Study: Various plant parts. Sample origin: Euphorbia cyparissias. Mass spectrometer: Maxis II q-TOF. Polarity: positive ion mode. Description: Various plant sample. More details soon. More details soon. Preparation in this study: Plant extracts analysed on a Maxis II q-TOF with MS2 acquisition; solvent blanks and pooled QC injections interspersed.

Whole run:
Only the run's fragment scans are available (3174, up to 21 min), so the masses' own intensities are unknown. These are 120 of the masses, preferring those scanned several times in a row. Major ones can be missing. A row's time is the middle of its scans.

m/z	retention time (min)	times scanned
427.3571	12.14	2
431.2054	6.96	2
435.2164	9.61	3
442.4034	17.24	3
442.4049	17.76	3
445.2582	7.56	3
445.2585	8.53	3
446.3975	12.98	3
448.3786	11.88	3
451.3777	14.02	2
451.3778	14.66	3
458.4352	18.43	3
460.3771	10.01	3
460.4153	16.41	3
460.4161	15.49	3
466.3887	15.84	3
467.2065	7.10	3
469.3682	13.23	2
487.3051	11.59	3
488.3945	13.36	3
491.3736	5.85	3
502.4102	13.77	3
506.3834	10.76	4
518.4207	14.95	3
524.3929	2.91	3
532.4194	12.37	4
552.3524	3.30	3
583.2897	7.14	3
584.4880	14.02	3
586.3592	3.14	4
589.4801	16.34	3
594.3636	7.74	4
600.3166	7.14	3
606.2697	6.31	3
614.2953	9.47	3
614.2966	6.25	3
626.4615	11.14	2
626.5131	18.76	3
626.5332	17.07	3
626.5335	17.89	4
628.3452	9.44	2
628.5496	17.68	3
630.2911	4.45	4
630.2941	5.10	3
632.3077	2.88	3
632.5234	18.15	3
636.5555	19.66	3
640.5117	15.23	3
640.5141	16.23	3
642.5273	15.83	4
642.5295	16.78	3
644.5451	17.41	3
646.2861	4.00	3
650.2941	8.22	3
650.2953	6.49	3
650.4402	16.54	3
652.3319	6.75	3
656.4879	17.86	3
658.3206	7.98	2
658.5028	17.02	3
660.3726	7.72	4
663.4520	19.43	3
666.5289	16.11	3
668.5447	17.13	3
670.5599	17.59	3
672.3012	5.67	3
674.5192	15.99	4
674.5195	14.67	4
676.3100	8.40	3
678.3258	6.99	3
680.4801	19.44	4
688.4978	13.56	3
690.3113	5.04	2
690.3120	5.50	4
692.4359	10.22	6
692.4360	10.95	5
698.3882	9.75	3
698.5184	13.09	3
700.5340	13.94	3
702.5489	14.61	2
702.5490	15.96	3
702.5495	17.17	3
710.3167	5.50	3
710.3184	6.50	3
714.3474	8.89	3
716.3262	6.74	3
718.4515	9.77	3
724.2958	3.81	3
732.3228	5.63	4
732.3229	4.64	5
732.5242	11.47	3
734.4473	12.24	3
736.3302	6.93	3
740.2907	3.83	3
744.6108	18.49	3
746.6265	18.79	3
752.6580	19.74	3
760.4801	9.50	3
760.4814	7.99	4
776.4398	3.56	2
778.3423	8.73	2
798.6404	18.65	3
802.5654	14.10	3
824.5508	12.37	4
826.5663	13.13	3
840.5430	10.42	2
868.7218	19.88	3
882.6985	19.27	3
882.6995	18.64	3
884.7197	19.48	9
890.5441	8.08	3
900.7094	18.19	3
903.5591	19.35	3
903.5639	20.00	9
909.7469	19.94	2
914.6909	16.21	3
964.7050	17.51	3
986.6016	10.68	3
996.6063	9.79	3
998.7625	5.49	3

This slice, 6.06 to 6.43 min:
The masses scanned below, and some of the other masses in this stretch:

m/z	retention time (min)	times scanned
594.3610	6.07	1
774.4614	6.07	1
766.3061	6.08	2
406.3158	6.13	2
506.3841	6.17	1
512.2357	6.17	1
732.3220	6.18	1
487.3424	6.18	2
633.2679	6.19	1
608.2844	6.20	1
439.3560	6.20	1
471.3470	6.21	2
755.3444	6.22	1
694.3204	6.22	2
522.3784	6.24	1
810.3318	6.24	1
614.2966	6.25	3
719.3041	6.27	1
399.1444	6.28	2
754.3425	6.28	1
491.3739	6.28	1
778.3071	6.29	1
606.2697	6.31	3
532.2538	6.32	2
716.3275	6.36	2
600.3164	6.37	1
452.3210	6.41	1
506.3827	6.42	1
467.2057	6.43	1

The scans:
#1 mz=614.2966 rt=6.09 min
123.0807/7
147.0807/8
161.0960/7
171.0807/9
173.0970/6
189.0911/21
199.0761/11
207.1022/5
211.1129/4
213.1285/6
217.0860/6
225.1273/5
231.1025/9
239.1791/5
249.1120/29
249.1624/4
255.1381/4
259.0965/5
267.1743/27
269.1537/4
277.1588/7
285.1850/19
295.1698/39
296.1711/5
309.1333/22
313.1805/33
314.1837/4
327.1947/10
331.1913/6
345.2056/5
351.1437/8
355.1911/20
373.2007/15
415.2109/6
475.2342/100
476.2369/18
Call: Ion C33H44NO10+, likely [M+NH4]+ of C33H40O10; structure open.
Annotated peaks: 123.0807 C8H11O+; 147.0807 C10H11O+; 161.0960 C11H13O+; 171.0807 C12H11O+; 173.0970 C12H13O+; 189.0911 C12H13O2+; 199.0761 C13H11O2+; 207.1022 C12H15O3+; 213.1285 C15H17O+; 217.0860 C13H13O3+; 225.1273 C16H17O+; 231.1025 C14H15O3+; 239.1791 C18H23+; 249.1120 C14H17O4+; 249.1624 C19H21+; 255.1381 C17H19O2+; 259.0965 C15H15O4+; 267.1743 C19H23O+; 269.1537 C18H21O2+; 277.1588 C20H21O+; 285.1850 C19H25O2+; 295.1698 C20H23O2+; 309.1333 C16H21O6+; 313.1805 C20H25O3+; 327.1947 C21H27O3+; 331.1913 C20H27O4+; 345.2056 C21H29O4+; 351.1437 C18H23O7+; 355.1911 C22H27O4+; 373.2007 C22H29O5+; 415.2109 C24H31O6+; 475.2342 C26H35O8+

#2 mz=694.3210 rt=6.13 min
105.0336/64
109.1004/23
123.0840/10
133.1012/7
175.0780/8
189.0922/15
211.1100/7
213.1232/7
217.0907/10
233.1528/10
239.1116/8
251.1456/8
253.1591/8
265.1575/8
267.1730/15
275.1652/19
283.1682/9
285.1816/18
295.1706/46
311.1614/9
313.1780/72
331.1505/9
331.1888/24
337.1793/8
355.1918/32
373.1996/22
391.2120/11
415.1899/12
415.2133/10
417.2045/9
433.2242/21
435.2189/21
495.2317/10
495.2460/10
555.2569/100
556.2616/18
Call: Composition C38H48NO11+; not identified further.
Annotated peaks: 105.0336 C7H5O+; 109.1004 C8H13+; 189.0922 C12H13O2+; 211.1100 C15H15O+; 233.1528 C15H21O2+; 239.1116 C9H19O7+; 251.1456 C11H23O6+; 253.1591 C18H21O+; 265.1575 C19H21O+; 267.1730 C19H23O+; 275.1652 C17H23O3+; 283.1682 C19H23O2+; 285.1816 C19H25O2+; 295.1706 C20H23O2+; 311.1614 C20H23O3+; 313.1780 C20H25O3+; 331.1888 C20H27O4+; 337.1793 C22H25O3+; 373.1996 C22H29O5+; 391.2120 C22H31O6+; 415.1899 C27H27O4+; 417.2045 C27H29O4+; 495.2317 C29H35O7+; 555.2569 C31H39O9+

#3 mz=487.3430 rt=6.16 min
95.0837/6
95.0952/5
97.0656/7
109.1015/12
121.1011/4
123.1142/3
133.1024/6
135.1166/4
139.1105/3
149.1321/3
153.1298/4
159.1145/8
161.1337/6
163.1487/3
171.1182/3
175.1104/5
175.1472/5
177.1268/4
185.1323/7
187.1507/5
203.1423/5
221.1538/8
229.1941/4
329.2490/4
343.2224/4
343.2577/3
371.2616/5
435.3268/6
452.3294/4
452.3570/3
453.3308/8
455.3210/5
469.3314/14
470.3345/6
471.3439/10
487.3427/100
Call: Ion formula probably C30H47O5+.
Annotated peaks: 95.0837 C7H11+; 97.0656 C6H9O+; 109.1015 C8H13+; 135.1166 C10H15+; 139.1105 C9H15O+; 149.1321 C11H17+; 161.1337 C12H17+; 163.1487 C12H19+; 171.1182 C13H15+; 175.1104 C12H15O+; 175.1472 C13H19+; 177.1268 C12H17O+; 185.1323 C14H17+; 203.1423 C14H19O+; 221.1538 C14H21O2+; 229.1941 C17H25+; 329.2490 C22H33O2+; 343.2224 C22H31O3+; 371.2616 C24H35O3+; 469.3314 C30H45O4+ loss of H2O; 487.3427 C30H47O5+ (precursor)

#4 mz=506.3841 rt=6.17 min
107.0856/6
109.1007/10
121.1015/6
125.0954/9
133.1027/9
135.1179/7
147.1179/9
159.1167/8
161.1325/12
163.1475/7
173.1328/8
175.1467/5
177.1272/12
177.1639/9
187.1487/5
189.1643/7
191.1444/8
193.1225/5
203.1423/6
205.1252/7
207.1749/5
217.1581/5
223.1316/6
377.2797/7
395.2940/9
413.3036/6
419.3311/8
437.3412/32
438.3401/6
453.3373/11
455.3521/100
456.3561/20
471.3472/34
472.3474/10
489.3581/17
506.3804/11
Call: Ion C30H52NO5+, likely [M+NH4]+ of C30H48O5; structure open.

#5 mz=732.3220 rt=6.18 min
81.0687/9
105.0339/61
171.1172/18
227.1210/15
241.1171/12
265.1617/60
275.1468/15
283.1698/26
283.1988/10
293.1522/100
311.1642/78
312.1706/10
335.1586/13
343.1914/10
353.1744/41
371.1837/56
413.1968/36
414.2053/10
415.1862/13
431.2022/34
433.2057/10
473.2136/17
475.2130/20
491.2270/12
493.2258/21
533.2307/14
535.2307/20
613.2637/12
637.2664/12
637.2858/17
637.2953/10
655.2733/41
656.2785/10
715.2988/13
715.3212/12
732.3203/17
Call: Ion C37H50NO14+, likely [M+NH4]+ of C37H46O14; structure open.
Annotated peaks: 81.0687 C6H9+; 105.0339 C7H5O+; 171.1172 C13H15+; 265.1617 C12H25O6+; 275.1468 C13H23O6+; 283.1698 C19H23O2+; 293.1522 C20H21O2+; 311.1642 C20H23O3+; 343.1914 C21H27O4+; 353.1744 C22H25O4+; 371.1837 C22H27O5+; 414.2053 C27H28NO3+; 415.1862 C27H27O4+; 431.2022 C24H31O7+; 473.2136 C26H33O8+; 533.2307 C28H37O10+; 535.2307 C31H35O8+; 613.2637 C33H41O11+; 637.2664 C35H41O11+; 637.2858 C32H45O13+ loss of C5H5NO; 637.2953 C36H45O10+ loss of CH5NO4; 655.2733 C35H43O12+ loss of C2H7NO2; 715.2988 C37H47O14+ loss of NH3; 732.3203 C37H50NO14+ (precursor)

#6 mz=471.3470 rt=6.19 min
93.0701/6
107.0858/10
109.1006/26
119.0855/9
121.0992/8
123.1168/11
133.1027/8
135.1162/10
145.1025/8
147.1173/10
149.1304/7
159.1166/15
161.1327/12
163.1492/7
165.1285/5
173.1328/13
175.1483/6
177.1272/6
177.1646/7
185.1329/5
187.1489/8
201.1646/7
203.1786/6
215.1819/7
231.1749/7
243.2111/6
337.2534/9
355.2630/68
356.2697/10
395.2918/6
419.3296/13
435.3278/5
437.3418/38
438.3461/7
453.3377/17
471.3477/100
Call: Composition C30H47O4+; not identified further.
Annotated peaks: 93.0701 C7H9+; 107.0858 C8H11+; 109.1006 C8H13+; 119.0855 C9H11+; 123.1168 C9H15+; 135.1162 C10H15+; 145.1025 C11H13+; 147.1173 C11H15+; 149.1304 C11H17+; 159.1166 C12H15+; 161.1327 C12H17+; 163.1492 C12H19+; 165.1285 C11H17O+; 173.1328 C13H17+; 175.1483 C13H19+; 177.1272 C12H17O+; 177.1646 C13H21+; 185.1329 C14H17+; 187.1489 C14H19+; 201.1646 C15H21+; 203.1786 C15H23+; 231.1749 C16H23O+; 243.2111 C18H27+; 337.2534 C24H33O+; 355.2630 C24H35O2+; 395.2918 C27H39O2+ loss of C3H8O2; 435.3278 C30H43O2+ loss of 2 H2O; 453.3377 C30H45O3+ loss of H2O; 471.3477 C30H47O4+ (precursor)

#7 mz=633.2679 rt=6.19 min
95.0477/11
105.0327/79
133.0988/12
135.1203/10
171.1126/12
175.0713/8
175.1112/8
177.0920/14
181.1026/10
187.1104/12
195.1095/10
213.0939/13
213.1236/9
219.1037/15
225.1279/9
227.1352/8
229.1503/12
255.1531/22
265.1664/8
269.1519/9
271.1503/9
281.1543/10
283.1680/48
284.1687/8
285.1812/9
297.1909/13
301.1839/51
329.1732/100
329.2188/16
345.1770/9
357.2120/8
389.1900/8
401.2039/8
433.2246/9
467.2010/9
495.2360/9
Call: Ion formula probably C36H41O10+.
Annotated peaks: 95.0477 C6H7O+; 105.0327 C7H5O+; 175.1112 C12H15O+; 177.0920 C11H13O2+; 181.1026 C14H13+; 187.1104 C13H15O+; 219.1037 C13H15O3+; 225.1279 C16H17O+; 265.1664 C12H25O6+; 269.1519 C18H21O2+; 281.1543 C19H21O2+; 283.1680 C19H23O2+; 285.1812 C19H25O2+; 297.1909 C13H29O7+; 329.1732 C20H25O4+; 345.1770 C13H29O10+; 389.1900 C29H25O+; 433.2246 C24H33O7+; 495.2360 C29H35O7+
Ranked candidates for C36H40O10 [M+H]+: orthosiphonone D, C=CC1(C)CC(=O)C2C(O)(C1=O)C(OC(C)=O)CC1C(C)(C)C(OC(=O)c3ccccc3)C(O)C(OC(=O)c3ccccc3)C12C: 13%; not listed: 87%

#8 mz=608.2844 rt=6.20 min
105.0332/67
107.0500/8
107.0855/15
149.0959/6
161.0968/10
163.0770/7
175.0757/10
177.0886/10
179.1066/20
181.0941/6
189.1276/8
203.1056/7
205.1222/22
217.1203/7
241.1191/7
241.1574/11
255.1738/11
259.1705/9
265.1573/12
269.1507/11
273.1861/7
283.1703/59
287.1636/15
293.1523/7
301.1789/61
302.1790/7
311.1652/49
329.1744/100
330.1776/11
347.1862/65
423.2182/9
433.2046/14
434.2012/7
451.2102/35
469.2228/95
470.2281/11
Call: Ion C34H42NO9+, likely [M+NH4]+ of C34H38O9; structure open.
Annotated peaks: 105.0332 C7H5O+; 107.0500 C7H7O+; 107.0855 C8H11+; 149.0959 C10H13O+; 161.0968 C11H13O+; 175.0757 C11H11O2+; 177.0886 C11H13O2+; 179.1066 C11H15O2+; 189.1276 C13H17O+; 203.1056 C13H15O2+; 205.1222 C13H17O2+; 217.1203 C14H17O2+; 241.1191 C16H17O2+; 241.1574 C17H21O+; 255.1738 C18H23O+; 259.1705 C17H23O2+; 265.1573 C19H21O+; 269.1507 C18H21O2+; 273.1861 C18H25O2+; 283.1703 C19H23O2+; 287.1636 C18H23O3+; 293.1523 C20H21O2+; 301.1789 C19H25O3+; 311.1652 C20H23O3+; 329.1744 C20H25O4+; 347.1862 C20H27O5+; 423.2182 C26H31O5+; 433.2046 C27H29O5+; 451.2102 C27H31O6+; 469.2228 C27H33O7+

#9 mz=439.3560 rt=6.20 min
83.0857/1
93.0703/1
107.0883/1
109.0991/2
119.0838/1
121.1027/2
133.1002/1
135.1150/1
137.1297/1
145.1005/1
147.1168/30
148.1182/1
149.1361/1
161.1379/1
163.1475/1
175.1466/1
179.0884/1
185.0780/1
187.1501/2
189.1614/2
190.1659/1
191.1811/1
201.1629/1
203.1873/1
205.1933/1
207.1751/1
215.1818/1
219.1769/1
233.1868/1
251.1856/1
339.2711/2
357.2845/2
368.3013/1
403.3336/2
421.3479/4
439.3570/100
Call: Composition C30H47O2+; not identified further.
Annotated peaks: 109.0991 C8H13+; 119.0838 C9H11+; 135.1150 C10H15+; 145.1005 C11H13+; 147.1168 C11H15+; 189.1614 C14H21+; 339.2711 C24H35O+; 403.3336 C30H43+ loss of 2 H2O; 421.3479 C30H45O+ loss of H2O; 439.3570 C30H47O2+ (precursor)

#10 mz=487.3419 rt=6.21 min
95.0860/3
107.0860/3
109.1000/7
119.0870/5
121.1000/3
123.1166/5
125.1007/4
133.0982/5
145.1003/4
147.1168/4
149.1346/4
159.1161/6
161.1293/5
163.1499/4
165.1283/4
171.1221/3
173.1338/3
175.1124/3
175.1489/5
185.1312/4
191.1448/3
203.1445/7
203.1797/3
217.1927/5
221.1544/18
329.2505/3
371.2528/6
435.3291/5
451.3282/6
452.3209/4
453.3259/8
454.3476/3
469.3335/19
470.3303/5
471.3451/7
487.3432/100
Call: Composition C30H47O5+; not identified further.
Annotated peaks: 95.0860 C7H11+; 107.0860 C8H11+; 109.1000 C8H13+; 119.0870 C9H11+; 123.1166 C9H15+; 145.1003 C11H13+; 147.1168 C11H15+; 159.1161 C12H15+; 165.1283 C11H17O+; 173.1338 C13H17+; 175.1124 C12H15O+; 175.1489 C13H19+; 185.1312 C14H17+; 191.1448 C13H19O+; 203.1445 C14H19O+; 203.1797 C15H23+; 217.1927 C16H25+; 221.1544 C14H21O2+; 329.2505 C22H33O2+; 469.3335 C30H45O4+ loss of H2O; 487.3432 C30H47O5+ (precursor)

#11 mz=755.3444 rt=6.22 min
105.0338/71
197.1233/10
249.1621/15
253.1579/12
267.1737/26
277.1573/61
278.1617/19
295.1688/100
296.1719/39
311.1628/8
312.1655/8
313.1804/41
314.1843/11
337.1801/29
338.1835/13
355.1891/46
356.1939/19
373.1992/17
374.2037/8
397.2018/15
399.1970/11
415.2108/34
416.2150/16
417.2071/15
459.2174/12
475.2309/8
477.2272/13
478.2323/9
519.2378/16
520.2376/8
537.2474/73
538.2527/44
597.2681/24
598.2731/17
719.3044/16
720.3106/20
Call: Ion formula probably C40H52NO13+. What was isolated is the M+1 isotope of that ion.

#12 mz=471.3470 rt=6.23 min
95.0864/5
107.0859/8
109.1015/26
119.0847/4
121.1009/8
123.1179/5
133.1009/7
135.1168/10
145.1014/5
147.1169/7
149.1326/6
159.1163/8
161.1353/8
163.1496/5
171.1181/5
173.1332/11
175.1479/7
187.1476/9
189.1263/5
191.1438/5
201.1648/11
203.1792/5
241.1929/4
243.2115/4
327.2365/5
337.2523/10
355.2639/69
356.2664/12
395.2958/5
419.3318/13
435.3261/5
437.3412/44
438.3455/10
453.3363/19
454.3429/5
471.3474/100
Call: Composition C30H47O4+; not identified further.
Annotated peaks: 95.0864 C7H11+; 107.0859 C8H11+; 109.1015 C8H13+; 119.0847 C9H11+; 123.1179 C9H15+; 135.1168 C10H15+; 145.1014 C11H13+; 147.1169 C11H15+; 149.1326 C11H17+; 159.1163 C12H15+; 163.1496 C12H19+; 171.1181 C13H15+; 173.1332 C13H17+; 175.1479 C13H19+; 187.1476 C14H19+; 189.1263 C13H17O+; 191.1438 C13H19O+; 201.1648 C15H21+; 203.1792 C15H23+; 241.1929 C18H25+; 243.2115 C18H27+; 337.2523 C24H33O+; 355.2639 C24H35O2+; 395.2958 C27H39O2+ loss of C3H8O2; 435.3261 C30H43O2+ loss of 2 H2O; 453.3363 C30H45O3+ loss of H2O; 471.3474 C30H47O4+ (precursor)

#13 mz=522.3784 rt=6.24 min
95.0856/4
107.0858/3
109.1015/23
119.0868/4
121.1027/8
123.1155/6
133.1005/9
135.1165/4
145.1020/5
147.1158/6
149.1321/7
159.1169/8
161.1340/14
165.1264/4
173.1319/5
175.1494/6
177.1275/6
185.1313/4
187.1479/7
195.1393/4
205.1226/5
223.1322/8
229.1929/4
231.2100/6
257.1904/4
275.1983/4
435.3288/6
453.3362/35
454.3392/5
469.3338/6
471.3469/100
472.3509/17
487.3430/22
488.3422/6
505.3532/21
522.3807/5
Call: Ion C30H52NO6+, likely [M+NH4]+ of C30H48O6; structure open.

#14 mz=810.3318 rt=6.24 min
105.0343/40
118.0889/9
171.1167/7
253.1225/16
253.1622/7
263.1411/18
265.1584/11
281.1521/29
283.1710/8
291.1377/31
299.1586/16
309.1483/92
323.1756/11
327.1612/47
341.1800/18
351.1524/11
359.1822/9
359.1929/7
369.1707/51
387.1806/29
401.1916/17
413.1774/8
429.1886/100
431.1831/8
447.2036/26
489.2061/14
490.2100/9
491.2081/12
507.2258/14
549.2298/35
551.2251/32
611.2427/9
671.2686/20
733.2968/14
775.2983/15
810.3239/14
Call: Composition C42H52NO15+; not identified further.
Annotated peaks: 105.0343 C7H5O+; 171.1167 C13H15+; 253.1225 C17H17O2+; 253.1622 C11H25O6+; 263.1411 C19H19O+; 265.1584 C19H21O+; 281.1521 C19H21O2+; 283.1710 C19H23O2+; 291.1377 C20H19O2+; 309.1483 C20H21O3+; 323.1756 C25H23+; 341.1800 C14H29O9+; 387.1806 C22H27O6+; 549.2298 C28H37O11+; 551.2251 C31H35O9+; 611.2427 C33H39O11+; 671.2686 C35H43O13+; 733.2968 C37H49O15+ loss of C5H3N; 775.2983 C42H47O14+ loss of H2O + NH3; 810.3239 C42H52NO15+ (precursor)

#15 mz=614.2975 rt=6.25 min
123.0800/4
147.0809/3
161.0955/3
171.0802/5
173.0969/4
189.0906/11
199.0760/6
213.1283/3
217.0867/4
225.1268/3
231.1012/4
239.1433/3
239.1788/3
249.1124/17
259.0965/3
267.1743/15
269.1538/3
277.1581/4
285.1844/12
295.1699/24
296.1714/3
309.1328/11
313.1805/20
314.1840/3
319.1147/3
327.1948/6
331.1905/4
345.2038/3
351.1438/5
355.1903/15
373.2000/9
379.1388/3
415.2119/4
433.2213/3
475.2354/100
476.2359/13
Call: Ion C33H44NO10+, likely [M+NH4]+ of C33H40O10; structure open.
Annotated peaks: 171.0802 C12H11O+; 189.0906 C12H13O2+; 199.0760 C13H11O2+; 231.1012 C14H15O3+; 249.1124 C14H17O4+; 267.1743 C19H23O+; 285.1844 C19H25O2+; 295.1699 C20H23O2+; 309.1328 C16H21O6+; 313.1805 C20H25O3+; 327.1948 C21H27O3+; 351.1438 C18H23O7+; 355.1903 C22H27O4+; 373.2000 C22H29O5+; 475.2354 C26H35O8+

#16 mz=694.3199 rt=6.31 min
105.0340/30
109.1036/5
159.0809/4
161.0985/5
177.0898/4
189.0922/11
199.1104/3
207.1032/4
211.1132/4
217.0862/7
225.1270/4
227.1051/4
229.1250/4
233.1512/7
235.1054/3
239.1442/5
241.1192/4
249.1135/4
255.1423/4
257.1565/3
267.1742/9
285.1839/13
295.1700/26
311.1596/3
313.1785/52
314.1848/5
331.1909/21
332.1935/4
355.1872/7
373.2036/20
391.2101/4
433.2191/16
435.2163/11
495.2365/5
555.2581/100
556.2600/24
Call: Tentatively orthosiphol A, C=CC1(C)CC(OC(=O)c2ccccc2)C2C(O)(C1=O)C(OC(C)=O)CC1C(C)(C)C(O)C(OC(C)=O)C(OC(=O)c3ccccc3)C12C or a related isomer (C38H44O11, [M+NH4]+).
Annotated peaks: 105.0340 C7H5O+; 189.0922 C12H13O2+; 217.0862 C13H13O3+; 225.1270 C16H17O+; 233.1512 C15H21O2+; 239.1442 C17H19O+; 249.1135 C14H17O4+; 267.1742 C19H23O+; 285.1839 C19H25O2+; 295.1700 C20H23O2+; 313.1785 C20H25O3+; 331.1909 C20H27O4+; 355.1872 C22H27O4+; 433.2191 C24H33O7+; 435.2163 C27H31O5+; 495.2365 C29H35O7+; 555.2581 C31H39O9+

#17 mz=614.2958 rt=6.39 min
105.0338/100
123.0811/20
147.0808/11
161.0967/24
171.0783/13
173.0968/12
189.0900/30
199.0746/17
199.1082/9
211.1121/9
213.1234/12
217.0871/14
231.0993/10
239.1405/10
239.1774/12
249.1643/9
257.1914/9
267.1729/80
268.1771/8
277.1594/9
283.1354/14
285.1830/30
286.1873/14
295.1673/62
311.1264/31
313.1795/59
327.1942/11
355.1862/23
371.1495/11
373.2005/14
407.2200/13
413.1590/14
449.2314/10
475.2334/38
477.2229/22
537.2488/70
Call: Ion C33H44NO10+, likely [M+NH4]+ of C33H40O10; structure open.
Annotated peaks: 105.0338 C7H5O+; 123.0811 C8H11O+; 147.0808 C10H11O+; 161.0967 C11H13O+; 171.0783 C12H11O+; 173.0968 C12H13O+; 189.0900 C12H13O2+; 199.0746 C13H11O2+; 211.1121 C15H15O+; 217.0871 C13H13O3+; 231.0993 C14H15O3+; 239.1405 C17H19O+; 239.1774 C18H23+; 249.1643 C19H21+; 257.1914 C18H25O+; 267.1729 C19H23O+; 277.1594 C20H21O+; 285.1830 C19H25O2+; 295.1673 C20H23O2+; 311.1264 C19H19O4+; 313.1795 C20H25O3+; 327.1942 C21H27O3+; 355.1862 C22H27O4+; 371.1495 C21H23O6+; 373.2005 C22H29O5+; 407.2200 C26H31O4+; 413.1590 C23H25O7+; 449.2314 C28H33O5+; 475.2334 C26H35O8+; 477.2229 C29H33O6+; 537.2488 C31H37O8+ loss of C2H7NO2
Ranked candidates for C33H40O10 [M+NH4]+: CC(=O)OC1C(=O)C(C)(C)CC=C(C)C(=O)C2(OC(C)=O)CC(C)C(OC(=O)c3ccccc3)C2C=C(C)C1OC(C)=O: 4%; CC(=O)OC1C2C(=O)C3(C)C(OC(C)=O)C4C(OC(=O)c5ccccc5)C(C)CC4(OC(C)=O)C(=O)C3(C)C2CC1(C)C: 4%; CC(=O)OC1C(C)=CC(=O)C(OC(C)=O)C(C)(C)C=CC(C)C(=O)C2(OC(C)=O)CC(C)C(OC(=O)c3ccccc3)C12: 4%; not listed: 88%

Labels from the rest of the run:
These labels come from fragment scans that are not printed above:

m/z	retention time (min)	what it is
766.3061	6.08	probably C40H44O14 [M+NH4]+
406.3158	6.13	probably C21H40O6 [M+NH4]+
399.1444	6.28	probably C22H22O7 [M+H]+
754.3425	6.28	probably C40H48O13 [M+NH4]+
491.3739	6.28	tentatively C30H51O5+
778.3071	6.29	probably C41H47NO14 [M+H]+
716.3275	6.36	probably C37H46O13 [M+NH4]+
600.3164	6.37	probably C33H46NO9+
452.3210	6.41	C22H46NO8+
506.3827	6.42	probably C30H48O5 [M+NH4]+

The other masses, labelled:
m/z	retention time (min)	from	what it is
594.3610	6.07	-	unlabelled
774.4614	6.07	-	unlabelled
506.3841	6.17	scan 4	probably C30H48O5 [M+NH4]+
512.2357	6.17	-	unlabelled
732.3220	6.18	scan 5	probably C37H46O14 [M+NH4]+
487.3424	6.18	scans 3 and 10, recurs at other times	tentatively C30H47O5+ (perhaps background, or a peak's tail)
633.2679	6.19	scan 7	tentatively C36H41O10+
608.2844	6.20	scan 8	probably C34H38O9 [M+NH4]+
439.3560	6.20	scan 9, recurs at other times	C30H47O2+ (perhaps background, or a peak's tail)
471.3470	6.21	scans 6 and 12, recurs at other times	C30H47O4+ (perhaps background, or a peak's tail)
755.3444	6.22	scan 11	perhaps an isotope peak of C40H52NO13+
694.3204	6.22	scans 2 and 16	tentatively orthosiphol A or an isomer, C38H44O11 [M+NH4]+
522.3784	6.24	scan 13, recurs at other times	probably C30H48O6 [M+NH4]+ (perhaps background, or a peak's tail)
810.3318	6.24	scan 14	C42H52NO15+
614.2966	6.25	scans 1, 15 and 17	probably C33H40O10 [M+NH4]+
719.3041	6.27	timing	probably [M+H-H2O]+ of the molecule that gives 754.3425 (C40H48O13)
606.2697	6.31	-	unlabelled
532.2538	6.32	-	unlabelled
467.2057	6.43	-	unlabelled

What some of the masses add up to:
- At 6.28 min, 2 masses probably come from one molecule, C40H48O13: 754.3425 [M+NH4]+ and 719.3041 [M+H-H2O]+.